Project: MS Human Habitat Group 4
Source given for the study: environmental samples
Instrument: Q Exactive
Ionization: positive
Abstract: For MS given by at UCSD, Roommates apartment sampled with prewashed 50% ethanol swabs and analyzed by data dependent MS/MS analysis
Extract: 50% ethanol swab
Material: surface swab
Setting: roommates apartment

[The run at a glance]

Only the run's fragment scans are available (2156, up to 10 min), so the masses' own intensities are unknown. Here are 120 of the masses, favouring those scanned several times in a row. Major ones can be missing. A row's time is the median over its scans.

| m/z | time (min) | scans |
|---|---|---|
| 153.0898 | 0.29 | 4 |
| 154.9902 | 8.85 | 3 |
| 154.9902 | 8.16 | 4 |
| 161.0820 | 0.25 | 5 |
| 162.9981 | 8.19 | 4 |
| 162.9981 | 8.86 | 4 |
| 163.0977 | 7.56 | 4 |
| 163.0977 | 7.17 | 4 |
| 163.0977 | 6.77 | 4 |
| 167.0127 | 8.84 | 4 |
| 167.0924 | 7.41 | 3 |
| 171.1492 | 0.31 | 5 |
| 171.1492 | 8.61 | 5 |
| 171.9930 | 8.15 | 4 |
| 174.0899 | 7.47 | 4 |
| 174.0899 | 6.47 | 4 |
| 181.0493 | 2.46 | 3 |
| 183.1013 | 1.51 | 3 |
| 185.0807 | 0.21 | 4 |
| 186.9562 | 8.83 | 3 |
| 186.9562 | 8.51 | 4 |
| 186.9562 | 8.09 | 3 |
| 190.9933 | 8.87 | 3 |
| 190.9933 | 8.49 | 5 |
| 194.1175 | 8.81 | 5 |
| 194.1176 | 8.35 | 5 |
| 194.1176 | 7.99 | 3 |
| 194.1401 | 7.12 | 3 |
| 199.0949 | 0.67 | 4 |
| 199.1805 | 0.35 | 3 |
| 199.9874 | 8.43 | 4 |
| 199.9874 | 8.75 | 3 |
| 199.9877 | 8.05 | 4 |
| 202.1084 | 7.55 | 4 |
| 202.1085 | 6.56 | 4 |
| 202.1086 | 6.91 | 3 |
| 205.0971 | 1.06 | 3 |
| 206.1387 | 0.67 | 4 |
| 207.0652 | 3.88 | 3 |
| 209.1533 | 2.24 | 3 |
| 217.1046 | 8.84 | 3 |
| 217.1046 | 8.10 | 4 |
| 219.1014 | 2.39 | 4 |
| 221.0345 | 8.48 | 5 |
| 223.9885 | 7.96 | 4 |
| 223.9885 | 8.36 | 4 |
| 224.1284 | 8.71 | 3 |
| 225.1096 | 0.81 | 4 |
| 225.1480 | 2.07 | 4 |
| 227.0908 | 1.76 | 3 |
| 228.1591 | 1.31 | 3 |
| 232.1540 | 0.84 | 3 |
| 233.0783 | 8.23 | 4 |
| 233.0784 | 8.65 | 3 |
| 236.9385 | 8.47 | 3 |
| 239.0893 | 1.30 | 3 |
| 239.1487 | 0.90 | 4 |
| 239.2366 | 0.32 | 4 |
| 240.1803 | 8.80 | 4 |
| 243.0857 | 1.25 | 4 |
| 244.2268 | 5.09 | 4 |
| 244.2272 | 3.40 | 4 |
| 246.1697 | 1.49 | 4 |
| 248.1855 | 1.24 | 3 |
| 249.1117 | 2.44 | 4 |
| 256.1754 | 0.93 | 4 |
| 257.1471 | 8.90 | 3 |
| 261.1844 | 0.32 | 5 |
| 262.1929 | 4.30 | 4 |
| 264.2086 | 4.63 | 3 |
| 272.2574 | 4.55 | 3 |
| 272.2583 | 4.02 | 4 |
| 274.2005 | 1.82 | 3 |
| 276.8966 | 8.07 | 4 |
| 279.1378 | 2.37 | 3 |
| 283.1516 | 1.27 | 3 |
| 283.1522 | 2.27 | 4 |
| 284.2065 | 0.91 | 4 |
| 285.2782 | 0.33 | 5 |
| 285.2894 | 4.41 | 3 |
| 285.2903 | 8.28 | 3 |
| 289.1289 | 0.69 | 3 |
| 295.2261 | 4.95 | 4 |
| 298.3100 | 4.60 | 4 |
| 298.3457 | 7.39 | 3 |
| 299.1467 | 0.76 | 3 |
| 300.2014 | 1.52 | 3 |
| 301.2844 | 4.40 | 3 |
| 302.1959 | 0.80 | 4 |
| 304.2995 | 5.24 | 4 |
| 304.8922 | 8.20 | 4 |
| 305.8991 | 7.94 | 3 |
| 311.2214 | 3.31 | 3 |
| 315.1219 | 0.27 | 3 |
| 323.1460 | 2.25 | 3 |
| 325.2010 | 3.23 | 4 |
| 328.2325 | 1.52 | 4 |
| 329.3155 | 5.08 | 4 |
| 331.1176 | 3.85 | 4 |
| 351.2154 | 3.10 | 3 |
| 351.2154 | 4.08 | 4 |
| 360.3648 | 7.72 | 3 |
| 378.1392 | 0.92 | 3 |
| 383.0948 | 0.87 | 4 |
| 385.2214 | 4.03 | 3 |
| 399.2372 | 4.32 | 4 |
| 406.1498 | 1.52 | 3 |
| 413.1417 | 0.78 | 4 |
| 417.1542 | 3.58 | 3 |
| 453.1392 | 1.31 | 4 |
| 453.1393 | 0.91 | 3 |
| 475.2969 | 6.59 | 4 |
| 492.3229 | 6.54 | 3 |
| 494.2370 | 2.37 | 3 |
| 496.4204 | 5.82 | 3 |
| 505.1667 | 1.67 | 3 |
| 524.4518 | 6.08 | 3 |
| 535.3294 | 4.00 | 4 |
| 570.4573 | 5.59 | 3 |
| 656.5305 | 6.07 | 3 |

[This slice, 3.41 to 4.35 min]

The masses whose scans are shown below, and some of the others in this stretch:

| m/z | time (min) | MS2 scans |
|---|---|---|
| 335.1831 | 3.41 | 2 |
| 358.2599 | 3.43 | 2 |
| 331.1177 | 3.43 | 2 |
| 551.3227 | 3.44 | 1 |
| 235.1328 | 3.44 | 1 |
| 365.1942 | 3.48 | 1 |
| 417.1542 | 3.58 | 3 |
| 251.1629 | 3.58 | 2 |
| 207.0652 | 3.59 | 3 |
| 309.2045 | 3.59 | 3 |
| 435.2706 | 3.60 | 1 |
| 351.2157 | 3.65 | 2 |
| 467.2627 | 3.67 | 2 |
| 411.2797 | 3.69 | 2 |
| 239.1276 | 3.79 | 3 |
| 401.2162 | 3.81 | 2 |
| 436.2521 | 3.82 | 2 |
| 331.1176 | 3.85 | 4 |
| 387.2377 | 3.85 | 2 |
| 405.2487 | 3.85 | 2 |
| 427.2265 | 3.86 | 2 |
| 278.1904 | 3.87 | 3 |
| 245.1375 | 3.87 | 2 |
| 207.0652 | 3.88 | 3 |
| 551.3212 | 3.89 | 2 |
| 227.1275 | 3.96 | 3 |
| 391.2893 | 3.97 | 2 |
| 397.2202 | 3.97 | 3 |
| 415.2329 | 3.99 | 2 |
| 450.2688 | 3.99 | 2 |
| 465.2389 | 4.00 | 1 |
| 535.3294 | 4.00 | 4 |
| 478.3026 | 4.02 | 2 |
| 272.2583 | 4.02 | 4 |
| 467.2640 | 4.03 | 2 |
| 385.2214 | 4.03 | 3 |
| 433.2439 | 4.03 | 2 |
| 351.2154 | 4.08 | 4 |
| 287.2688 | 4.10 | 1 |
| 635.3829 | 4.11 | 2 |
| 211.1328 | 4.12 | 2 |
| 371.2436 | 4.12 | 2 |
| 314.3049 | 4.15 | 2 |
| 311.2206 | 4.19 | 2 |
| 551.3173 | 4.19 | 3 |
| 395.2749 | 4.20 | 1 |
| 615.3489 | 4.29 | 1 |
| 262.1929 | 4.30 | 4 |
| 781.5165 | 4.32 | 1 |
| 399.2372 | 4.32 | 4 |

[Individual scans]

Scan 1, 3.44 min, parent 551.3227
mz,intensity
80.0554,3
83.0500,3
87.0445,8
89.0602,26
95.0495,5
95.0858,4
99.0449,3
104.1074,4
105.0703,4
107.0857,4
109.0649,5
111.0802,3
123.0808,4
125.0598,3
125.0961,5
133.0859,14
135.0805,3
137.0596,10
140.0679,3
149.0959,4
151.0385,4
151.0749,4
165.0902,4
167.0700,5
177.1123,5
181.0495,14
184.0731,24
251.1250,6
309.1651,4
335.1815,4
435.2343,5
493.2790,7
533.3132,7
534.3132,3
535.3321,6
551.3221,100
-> Precursor loses H2O to 533.3132. Fragments with one fitting formula: 149.0959 C10H13O+, 135.0805 C9H11O+, 133.0859 C6H13O3+, 125.0598 C7H9O2+, 123.0808 C8H11O+, 111.0802 C7H11O+, 109.0649 C7H9O+, 107.0857 C8H11+, 105.0703 C8H9+, 104.1074 C5H14NO+, 95.0858 C7H11+, 95.0495 C6H7O+, 89.0602 C4H9O2+, 87.0445 C4H7O2+. Commonly read as 133.0859 (polyethylene glycol unit), 104.1074 (choline), 89.0602 (polyethylene glycol unit), though other structures fit.

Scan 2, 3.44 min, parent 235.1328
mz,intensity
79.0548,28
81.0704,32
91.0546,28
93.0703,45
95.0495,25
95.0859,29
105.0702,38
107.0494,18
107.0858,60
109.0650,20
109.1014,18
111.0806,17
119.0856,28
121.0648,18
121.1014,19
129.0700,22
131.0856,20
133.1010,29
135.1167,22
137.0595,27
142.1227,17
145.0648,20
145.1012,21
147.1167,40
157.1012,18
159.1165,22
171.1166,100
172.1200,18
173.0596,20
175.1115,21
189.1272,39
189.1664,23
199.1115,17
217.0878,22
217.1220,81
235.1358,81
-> Precursor loses H2O to 217.1220, CH2O2 to 189.1272, C2H4O2 to 175.1115, CH2O2 + H2O to 171.1166. Fragments with one fitting formula: 171.1166 C13H15+, 159.1165 C12H15+, 157.1012 C12H13+, 147.1167 C11H15+, 145.1012 C11H13+, 142.1227 C8H16NO+, 135.1167 C10H15+, 133.1010 C10H13+, 131.0856 C10H11+, 129.0700 C10H9+, 121.1014 C9H13+, 121.0648 C8H9O+, 119.0856 C9H11+, 111.0806 C7H11O+, 109.1014 C8H13+, 109.0650 C7H9O+, 107.0858 C8H11+, 107.0494 C7H7O+, 105.0702 C8H9+, 95.0859 C7H11+, 95.0495 C6H7O+, 93.0703 C7H9+, 91.0546 C7H7+, 81.0704 C6H9+, 79.0548 C6H7+. Commonly read as 91.0546 (benzyl or tropylium), though other structures fit.

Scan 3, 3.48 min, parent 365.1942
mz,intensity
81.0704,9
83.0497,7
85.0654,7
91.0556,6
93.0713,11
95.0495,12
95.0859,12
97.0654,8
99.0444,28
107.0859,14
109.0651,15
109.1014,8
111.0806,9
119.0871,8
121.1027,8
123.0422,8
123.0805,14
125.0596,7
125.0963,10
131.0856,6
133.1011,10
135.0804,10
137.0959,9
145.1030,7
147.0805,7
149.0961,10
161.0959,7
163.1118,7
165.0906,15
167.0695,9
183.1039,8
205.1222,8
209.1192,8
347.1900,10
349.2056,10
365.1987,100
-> Fragments with one fitting formula: 163.1118 C11H15O+, 149.0961 C10H13O+, 137.0959 C9H13O+, 135.0804 C9H11O+, 133.1011 C10H13+, 131.0856 C10H11+, 125.0596 C7H9O2+, 123.0805 C8H11O+, 111.0806 C7H11O+, 109.1014 C8H13+, 109.0651 C7H9O+, 107.0859 C8H11+, 99.0444 C5H7O2+, 97.0654 C6H9O+, 95.0859 C7H11+, 95.0495 C6H7O+, 85.0654 C5H9O+, 83.0497 C5H7O+, 81.0704 C6H9+. Ranked ion formulas (unconfirmed): C20H29O6+, score 0.17.

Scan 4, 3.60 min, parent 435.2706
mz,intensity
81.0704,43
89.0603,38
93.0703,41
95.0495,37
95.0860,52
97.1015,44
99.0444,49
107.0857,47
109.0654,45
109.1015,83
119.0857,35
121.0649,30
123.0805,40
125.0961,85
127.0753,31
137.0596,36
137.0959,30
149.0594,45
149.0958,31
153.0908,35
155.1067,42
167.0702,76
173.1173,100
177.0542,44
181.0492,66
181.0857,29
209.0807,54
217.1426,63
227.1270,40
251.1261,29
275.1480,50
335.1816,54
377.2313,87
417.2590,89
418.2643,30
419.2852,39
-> Fragments with one fitting formula: 173.1173 C9H17O3+, 155.1067 C9H15O2+, 149.0958 C10H13O+, 137.0959 C9H13O+, 127.0753 C7H11O2+, 123.0805 C8H11O+, 121.0649 C8H9O+, 119.0857 C9H11+, 109.1015 C8H13+, 107.0857 C8H11+, 99.0444 C5H7O2+, 97.1015 C7H13+, 95.0860 C7H11+, 95.0495 C6H7O+, 93.0703 C7H9+, 89.0603 C4H9O2+, 81.0704 C6H9+. Commonly read as 89.0603 (polyethylene glycol unit), though other structures fit.

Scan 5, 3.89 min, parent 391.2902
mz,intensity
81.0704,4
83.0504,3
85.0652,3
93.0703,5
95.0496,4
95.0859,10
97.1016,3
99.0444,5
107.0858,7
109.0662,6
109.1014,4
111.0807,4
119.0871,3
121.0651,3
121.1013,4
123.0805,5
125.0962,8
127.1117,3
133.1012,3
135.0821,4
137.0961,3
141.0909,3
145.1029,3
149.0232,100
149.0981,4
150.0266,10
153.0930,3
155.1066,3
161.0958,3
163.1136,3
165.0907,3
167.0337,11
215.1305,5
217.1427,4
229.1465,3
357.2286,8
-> Fragments with one fitting formula: 123.0805 C8H11O+, 107.0858 C8H11+, 99.0444 C5H7O2+, 95.0859 C7H11+.

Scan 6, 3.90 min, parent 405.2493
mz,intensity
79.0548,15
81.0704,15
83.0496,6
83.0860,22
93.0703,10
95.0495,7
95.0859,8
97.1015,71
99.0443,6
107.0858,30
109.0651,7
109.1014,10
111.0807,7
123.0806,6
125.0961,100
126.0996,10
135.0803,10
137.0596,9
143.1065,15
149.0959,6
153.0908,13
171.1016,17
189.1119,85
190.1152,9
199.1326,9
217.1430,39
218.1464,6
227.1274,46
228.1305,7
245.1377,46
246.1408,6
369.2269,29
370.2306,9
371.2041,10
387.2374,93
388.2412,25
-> Ion formula probably C20H37O8+.
Assigned peaks: 387.2374 = C20H35O7+ loss of H2O; 369.2269 = C20H33O6+ loss of 2 H2O; 245.1377 = C12H21O5+; 227.1274 = C12H19O4+; 217.1430 = C11H21O4+; 199.1326 = C11H19O3+; 189.1119 = C9H17O4+; 171.1016 = C9H15O3+; 153.0908 = C9H13O2+; 149.0959 = C10H13O+; 143.1065 = C8H15O2+; 137.0596 = C8H9O2+; 135.0803 = C9H11O+; 123.0806 = C8H11O+; 111.0807 = C7H11O+; 109.1014 = C8H13+; 109.0651 = C7H9O+; 107.0858 = C8H11+; 99.0443 = C5H7O2+; 97.1015 = C7H13+; 95.0859 = C7H11+; 95.0495 = C6H7O+; 93.0703 = C7H9+; 83.0860 = C6H11+; 83.0496 = C5H7O+; 81.0704 = C6H9+; 79.0548 = C6H7+

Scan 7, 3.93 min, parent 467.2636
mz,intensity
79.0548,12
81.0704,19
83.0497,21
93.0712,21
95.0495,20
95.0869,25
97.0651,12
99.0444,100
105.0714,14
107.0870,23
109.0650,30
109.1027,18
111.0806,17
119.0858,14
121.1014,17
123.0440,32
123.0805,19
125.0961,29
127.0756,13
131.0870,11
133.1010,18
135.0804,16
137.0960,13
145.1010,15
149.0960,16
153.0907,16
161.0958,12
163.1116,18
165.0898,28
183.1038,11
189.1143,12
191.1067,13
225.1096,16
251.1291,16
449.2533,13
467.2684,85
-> Precursor loses H2O to 449.2533. Fragments with one fitting formula: 163.1116 C11H15O+, 149.0960 C10H13O+, 145.1010 C11H13+, 137.0960 C9H13O+, 135.0804 C9H11O+, 133.1010 C10H13+, 127.0756 C7H11O2+, 123.0805 C8H11O+, 123.0440 C7H7O2+, 121.1014 C9H13+, 119.0858 C9H11+, 111.0806 C7H11O+, 109.0650 C7H9O+, 99.0444 C5H7O2+, 97.0651 C6H9O+, 95.0495 C6H7O+, 83.0497 C5H7O+, 81.0704 C6H9+.

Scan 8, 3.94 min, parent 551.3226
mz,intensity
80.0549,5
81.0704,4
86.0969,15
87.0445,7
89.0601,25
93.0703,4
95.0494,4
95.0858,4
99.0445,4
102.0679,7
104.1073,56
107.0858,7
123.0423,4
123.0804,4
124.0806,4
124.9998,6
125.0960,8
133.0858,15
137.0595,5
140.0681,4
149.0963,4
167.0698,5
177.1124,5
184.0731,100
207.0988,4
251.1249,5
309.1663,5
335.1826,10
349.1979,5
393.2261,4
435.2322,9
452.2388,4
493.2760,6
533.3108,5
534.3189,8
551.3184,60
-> Fragments with one fitting formula: 133.0858 C6H13O3+, 107.0858 C8H11+, 104.1073 C5H14NO+, 89.0601 C4H9O2+, 87.0445 C4H7O2+, 86.0969 C5H12N+. Commonly read as 133.0858 (polyethylene glycol unit), 104.1073 (choline), 89.0601 (polyethylene glycol unit), though other structures fit.

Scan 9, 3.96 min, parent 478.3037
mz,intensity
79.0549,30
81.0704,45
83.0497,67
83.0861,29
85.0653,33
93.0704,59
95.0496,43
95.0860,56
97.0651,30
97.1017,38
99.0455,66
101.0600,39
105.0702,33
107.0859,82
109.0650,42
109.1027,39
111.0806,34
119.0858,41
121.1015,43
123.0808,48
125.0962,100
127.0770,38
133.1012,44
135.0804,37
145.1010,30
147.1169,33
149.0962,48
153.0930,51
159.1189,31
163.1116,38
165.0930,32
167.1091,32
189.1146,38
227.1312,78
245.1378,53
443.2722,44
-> Fragments with one fitting formula: 163.1116 C11H15O+, 149.0962 C10H13O+, 147.1169 C11H15+, 145.1010 C11H13+, 135.0804 C9H11O+, 133.1012 C10H13+, 123.0808 C8H11O+, 121.1015 C9H13+, 119.0858 C9H11+, 111.0806 C7H11O+, 109.0650 C7H9O+, 107.0859 C8H11+, 105.0702 C8H9+, 101.0600 C5H9O2+, 97.1017 C7H13+, 97.0651 C6H9O+, 95.0860 C7H11+, 95.0496 C6H7O+, 93.0704 C7H9+, 85.0653 C5H9O+, 83.0861 C6H11+, 83.0497 C5H7O+, 81.0704 C6H9+.

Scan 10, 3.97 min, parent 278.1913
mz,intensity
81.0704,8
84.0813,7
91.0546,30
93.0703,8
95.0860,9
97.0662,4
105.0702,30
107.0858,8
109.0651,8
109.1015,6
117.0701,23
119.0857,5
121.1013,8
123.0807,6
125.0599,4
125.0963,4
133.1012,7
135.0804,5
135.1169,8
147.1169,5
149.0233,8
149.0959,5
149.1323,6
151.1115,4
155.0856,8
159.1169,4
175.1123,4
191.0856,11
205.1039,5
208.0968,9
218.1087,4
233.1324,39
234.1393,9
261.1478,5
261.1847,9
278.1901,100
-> Ion formula C20H24N+; adduct and structure open. Class: Dibenzocycloheptenes. A better scan would help confirm this.
Assigned peaks: 278.1901 = C20H24N+ precursor; 234.1393 = C18H18+•; 233.1324 = C18H17+ loss of C2H7N; 218.1087 = C17H14+•; 191.0856 = C15H11+ loss of C5H13N; 159.1169 = C12H15+; 155.0856 = C12H11+; 149.1323 = C11H17+; 147.1169 = C11H15+; 135.1169 = C10H15+; 133.1012 = C10H13+; 121.1013 = C9H13+; 119.0857 = C9H11+; 117.0701 = C9H9+; 109.1015 = C8H13+; 107.0858 = C8H11+; 105.0702 = C8H9+; 95.0860 = C7H11+; 93.0703 = C7H9+; 91.0546 = C7H7+; 84.0813 = C5H10N+; 81.0704 = C6H9+

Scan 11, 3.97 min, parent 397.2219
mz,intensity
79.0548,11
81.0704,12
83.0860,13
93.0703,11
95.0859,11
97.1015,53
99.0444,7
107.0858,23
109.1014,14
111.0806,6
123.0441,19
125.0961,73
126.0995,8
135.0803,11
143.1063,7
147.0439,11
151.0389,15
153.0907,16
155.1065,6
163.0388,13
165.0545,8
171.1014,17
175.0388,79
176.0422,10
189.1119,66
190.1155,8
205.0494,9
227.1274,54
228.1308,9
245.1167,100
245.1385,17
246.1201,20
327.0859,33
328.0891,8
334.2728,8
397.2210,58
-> Ion formula probably C21H33O7+. Another ion of the same compound would help confirm this.
Assigned peaks: 397.2210 = C21H33O7+ precursor; 245.1385 = C12H21O5+; 227.1274 = C12H19O4+; 205.0494 = C11H9O4+; 189.1119 = C9H17O4+; 175.0388 = C10H7O3+; 171.1014 = C9H15O3+; 165.0545 = C9H9O3+; 163.0388 = C9H7O3+; 155.1065 = C9H15O2+; 153.0907 = C9H13O2+; 151.0389 = C8H7O3+; 147.0439 = C9H7O2+; 143.1063 = C8H15O2+; 135.0803 = C9H11O+; 123.0441 = C7H7O2+; 111.0806 = C7H11O+; 109.1014 = C8H13+; 107.0858 = C8H11+; 99.0444 = C5H7O2+; 97.1015 = C7H13+; 95.0859 = C7H11+; 93.0703 = C7H9+; 83.0860 = C6H11+; 81.0704 = C6H9+; 79.0548 = C6H7+

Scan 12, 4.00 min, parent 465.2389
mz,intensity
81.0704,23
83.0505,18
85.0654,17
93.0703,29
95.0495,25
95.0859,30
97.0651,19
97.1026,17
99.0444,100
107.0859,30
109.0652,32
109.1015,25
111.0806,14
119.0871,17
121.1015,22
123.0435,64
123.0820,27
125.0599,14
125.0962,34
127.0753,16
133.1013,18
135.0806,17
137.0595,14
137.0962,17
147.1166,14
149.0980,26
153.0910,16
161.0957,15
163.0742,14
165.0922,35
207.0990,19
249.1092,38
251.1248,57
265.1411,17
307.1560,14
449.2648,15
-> Fragments with one fitting formula: 147.1166 C11H15+, 137.0962 C9H13O+, 135.0806 C9H11O+, 133.1013 C10H13+, 127.0753 C7H11O2+, 125.0599 C7H9O2+, 121.1015 C9H13+, 111.0806 C7H11O+, 109.1015 C8H13+, 109.0652 C7H9O+, 107.0859 C8H11+, 99.0444 C5H7O2+, 97.0651 C6H9O+, 95.0859 C7H11+, 95.0495 C6H7O+, 93.0703 C7H9+, 85.0654 C5H9O+, 81.0704 C6H9+.

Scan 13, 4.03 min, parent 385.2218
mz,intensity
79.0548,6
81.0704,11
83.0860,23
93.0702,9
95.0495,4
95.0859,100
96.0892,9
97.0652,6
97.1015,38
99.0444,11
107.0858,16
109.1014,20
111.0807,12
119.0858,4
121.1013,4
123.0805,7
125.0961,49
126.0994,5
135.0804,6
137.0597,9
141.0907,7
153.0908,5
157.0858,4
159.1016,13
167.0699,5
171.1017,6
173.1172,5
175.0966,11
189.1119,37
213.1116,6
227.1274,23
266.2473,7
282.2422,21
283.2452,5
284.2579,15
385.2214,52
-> Ion formula probably C20H33O7+. Another ion of the same compound would help confirm this.
Assigned peaks: 385.2214 = C20H33O7+ precursor; 227.1274 = C12H19O4+; 213.1116 = C11H17O4+; 189.1119 = C9H17O4+; 175.0966 = C8H15O4+; 173.1172 = C9H17O3+; 171.1017 = C9H15O3+; 167.0699 = C9H11O3+; 159.1016 = C8H15O3+; 153.0908 = C9H13O2+; 141.0907 = C8H13O2+; 137.0597 = C8H9O2+; 135.0804 = C9H11O+; 123.0805 = C8H11O+; 119.0858 = C9H11+; 111.0807 = C7H11O+; 109.1014 = C8H13+; 107.0858 = C8H11+; 99.0444 = C5H7O2+; 97.1015 = C7H13+; 97.0652 = C6H9O+; 95.0859 = C7H11+; 95.0495 = C6H7O+; 93.0702 = C7H9+; 83.0860 = C6H11+; 81.0704 = C6H9+; 79.0548 = C6H7+

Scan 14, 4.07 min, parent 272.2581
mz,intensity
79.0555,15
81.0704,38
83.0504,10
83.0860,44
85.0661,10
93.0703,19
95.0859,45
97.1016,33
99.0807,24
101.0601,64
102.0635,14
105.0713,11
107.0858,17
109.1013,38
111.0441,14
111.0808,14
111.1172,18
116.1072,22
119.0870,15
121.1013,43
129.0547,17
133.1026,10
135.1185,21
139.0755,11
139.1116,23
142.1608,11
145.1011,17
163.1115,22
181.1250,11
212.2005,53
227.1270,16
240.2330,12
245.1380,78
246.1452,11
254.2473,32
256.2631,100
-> Precursor loses H2O to 254.2473, CH4O to 240.2330. Fragments with one fitting formula: 116.1072 C6H14NO+, 111.1172 C8H15+, 101.0601 C5H9O2+, 99.0807 C6H11O+, 97.1016 C7H13+, 83.0860 C6H11+.

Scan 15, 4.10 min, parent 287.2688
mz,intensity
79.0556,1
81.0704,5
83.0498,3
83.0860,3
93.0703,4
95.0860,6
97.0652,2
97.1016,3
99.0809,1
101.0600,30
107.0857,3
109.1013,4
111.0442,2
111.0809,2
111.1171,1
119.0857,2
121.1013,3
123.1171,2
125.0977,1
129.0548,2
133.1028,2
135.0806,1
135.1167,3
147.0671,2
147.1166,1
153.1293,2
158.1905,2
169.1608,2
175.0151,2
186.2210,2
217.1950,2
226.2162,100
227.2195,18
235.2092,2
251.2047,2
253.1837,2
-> C16H35N2O2+; most likely C16H34N2O2 as [M+H]+. No structure assigned. A better scan would help confirm this.
Ranked candidates for C16H34N2O2 [M+H]+: N-[2-(2-hydroxyethylamino)ethyl]dodecanamide, CCCCCCCCCCCC(=O)NCCNCCO: 0.19; not listed: 0.81
Assigned peaks: 226.2162 = C14H28NO+ loss of C2H7NO; 101.0600 = C5H9O2+; 95.0860 = C7H11+; 81.0704 = C6H9+

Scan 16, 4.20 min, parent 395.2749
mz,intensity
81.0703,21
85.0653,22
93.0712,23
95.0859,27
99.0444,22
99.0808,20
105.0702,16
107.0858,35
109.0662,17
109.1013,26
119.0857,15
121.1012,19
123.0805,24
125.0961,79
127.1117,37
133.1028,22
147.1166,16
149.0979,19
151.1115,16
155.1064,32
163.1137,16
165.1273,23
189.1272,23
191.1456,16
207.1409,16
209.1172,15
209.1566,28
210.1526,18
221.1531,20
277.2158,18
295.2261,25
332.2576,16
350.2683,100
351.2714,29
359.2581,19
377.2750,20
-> Fragments with one fitting formula: 165.1273 C11H17O+, 155.1064 C9H15O2+, 151.1115 C10H15O+, 147.1166 C11H15+, 127.1117 C8H15O+, 123.0805 C8H11O+, 121.1012 C9H13+, 119.0857 C9H11+, 109.1013 C8H13+, 107.0858 C8H11+, 105.0702 C8H9+, 99.0808 C6H11O+, 99.0444 C5H7O2+, 95.0859 C7H11+, 85.0653 C5H9O+, 81.0703 C6H9+.

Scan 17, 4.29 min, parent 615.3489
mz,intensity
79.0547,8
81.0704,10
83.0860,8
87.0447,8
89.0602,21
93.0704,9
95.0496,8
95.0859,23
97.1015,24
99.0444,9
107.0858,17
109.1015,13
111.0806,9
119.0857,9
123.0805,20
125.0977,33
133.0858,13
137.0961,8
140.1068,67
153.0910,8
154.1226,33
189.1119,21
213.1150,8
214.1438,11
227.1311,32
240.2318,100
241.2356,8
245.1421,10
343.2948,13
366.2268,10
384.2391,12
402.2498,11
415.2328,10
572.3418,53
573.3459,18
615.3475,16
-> Ion formula probably C30H51N2O11+. Another ion of the same compound would help confirm this.
Assigned peaks: 615.3475 = C30H51N2O11+ precursor; 572.3418 = C29H50NO10+ loss of HNCO; 415.2328 = C21H35O8+; 402.2498 = C20H36NO7+; 384.2391 = C20H34NO6+; 366.2268 = C20H32NO5+; 343.2948 = C19H39N2O3+; 240.2318 = C15H30NO+; 227.1311 = C15H17NO+•; 214.1438 = C11H20NO3+; 189.1119 = C9H17O4+; 154.1226 = C9H16NO+; 153.0910 = C9H13O2+; 140.1068 = C8H14NO+; 137.0961 = C9H13O+; 133.0858 = C6H13O3+; 123.0805 = C8H11O+; 119.0857 = C9H11+; 111.0806 = C7H11O+; 109.1015 = C8H13+; 107.0858 = C8H11+; 99.0444 = C5H7O2+; 97.1015 = C7H13+; 95.0859 = C7H11+; 95.0496 = C6H7O+; 93.0704 = C7H9+; 89.0602 = C4H9O2+; 87.0447 = C4H7O2+; 83.0860 = C6H11+; 81.0704 = C6H9+; 79.0547 = C6H7+

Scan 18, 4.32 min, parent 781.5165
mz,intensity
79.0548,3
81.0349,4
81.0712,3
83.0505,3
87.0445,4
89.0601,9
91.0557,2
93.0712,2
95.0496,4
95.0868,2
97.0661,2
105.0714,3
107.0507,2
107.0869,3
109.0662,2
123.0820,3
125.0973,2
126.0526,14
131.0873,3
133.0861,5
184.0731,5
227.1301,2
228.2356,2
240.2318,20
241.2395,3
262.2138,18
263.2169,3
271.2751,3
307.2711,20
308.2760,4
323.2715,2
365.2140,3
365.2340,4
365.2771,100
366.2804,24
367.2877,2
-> Fragments with one fitting formula: 133.0861 C6H13O3+, 89.0601 C4H9O2+.

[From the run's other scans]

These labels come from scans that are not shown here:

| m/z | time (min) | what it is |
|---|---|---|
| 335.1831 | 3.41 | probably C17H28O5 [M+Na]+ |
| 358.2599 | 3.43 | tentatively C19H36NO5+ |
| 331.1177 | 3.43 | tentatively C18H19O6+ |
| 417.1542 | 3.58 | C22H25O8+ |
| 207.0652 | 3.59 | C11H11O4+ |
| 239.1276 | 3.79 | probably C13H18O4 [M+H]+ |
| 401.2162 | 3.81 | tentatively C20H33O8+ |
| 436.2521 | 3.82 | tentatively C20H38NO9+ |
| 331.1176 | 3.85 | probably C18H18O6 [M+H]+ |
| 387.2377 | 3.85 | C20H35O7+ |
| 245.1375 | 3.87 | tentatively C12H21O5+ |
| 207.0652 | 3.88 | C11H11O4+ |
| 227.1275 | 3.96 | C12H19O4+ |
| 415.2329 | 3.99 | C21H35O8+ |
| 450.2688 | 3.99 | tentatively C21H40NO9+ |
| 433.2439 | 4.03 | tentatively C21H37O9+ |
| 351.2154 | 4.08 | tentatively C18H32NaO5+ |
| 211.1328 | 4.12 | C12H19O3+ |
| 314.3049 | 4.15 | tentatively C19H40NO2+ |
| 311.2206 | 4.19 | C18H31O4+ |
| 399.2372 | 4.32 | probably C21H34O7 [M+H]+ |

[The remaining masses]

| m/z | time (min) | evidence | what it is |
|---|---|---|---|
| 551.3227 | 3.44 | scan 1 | unassigned |
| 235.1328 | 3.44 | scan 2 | unassigned |
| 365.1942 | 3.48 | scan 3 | unassigned |
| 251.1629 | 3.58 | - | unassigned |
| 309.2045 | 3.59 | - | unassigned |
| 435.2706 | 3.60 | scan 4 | unassigned |
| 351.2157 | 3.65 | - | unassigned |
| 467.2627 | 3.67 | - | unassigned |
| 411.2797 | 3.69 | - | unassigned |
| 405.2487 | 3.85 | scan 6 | tentatively C20H37O8+ |
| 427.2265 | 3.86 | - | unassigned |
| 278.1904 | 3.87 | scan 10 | probably C20H24N+ |
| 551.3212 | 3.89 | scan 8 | unassigned |
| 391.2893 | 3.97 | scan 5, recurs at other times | unassigned (perhaps background, or a peak's tail) |
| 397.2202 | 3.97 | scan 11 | tentatively C21H33O7+ |
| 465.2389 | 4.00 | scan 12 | unassigned |
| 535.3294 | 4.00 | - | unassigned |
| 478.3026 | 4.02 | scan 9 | unassigned |
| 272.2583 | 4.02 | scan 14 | unassigned |
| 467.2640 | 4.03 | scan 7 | unassigned |
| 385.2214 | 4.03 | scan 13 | tentatively C20H33O7+ |
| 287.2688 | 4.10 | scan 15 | probably C16H34N2O2 [M+H]+ |
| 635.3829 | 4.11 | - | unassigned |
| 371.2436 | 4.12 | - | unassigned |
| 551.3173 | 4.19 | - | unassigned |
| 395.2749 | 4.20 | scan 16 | unassigned |
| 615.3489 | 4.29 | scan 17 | tentatively C30H51N2O11+ |
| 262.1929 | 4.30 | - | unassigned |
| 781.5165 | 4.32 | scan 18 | unassigned |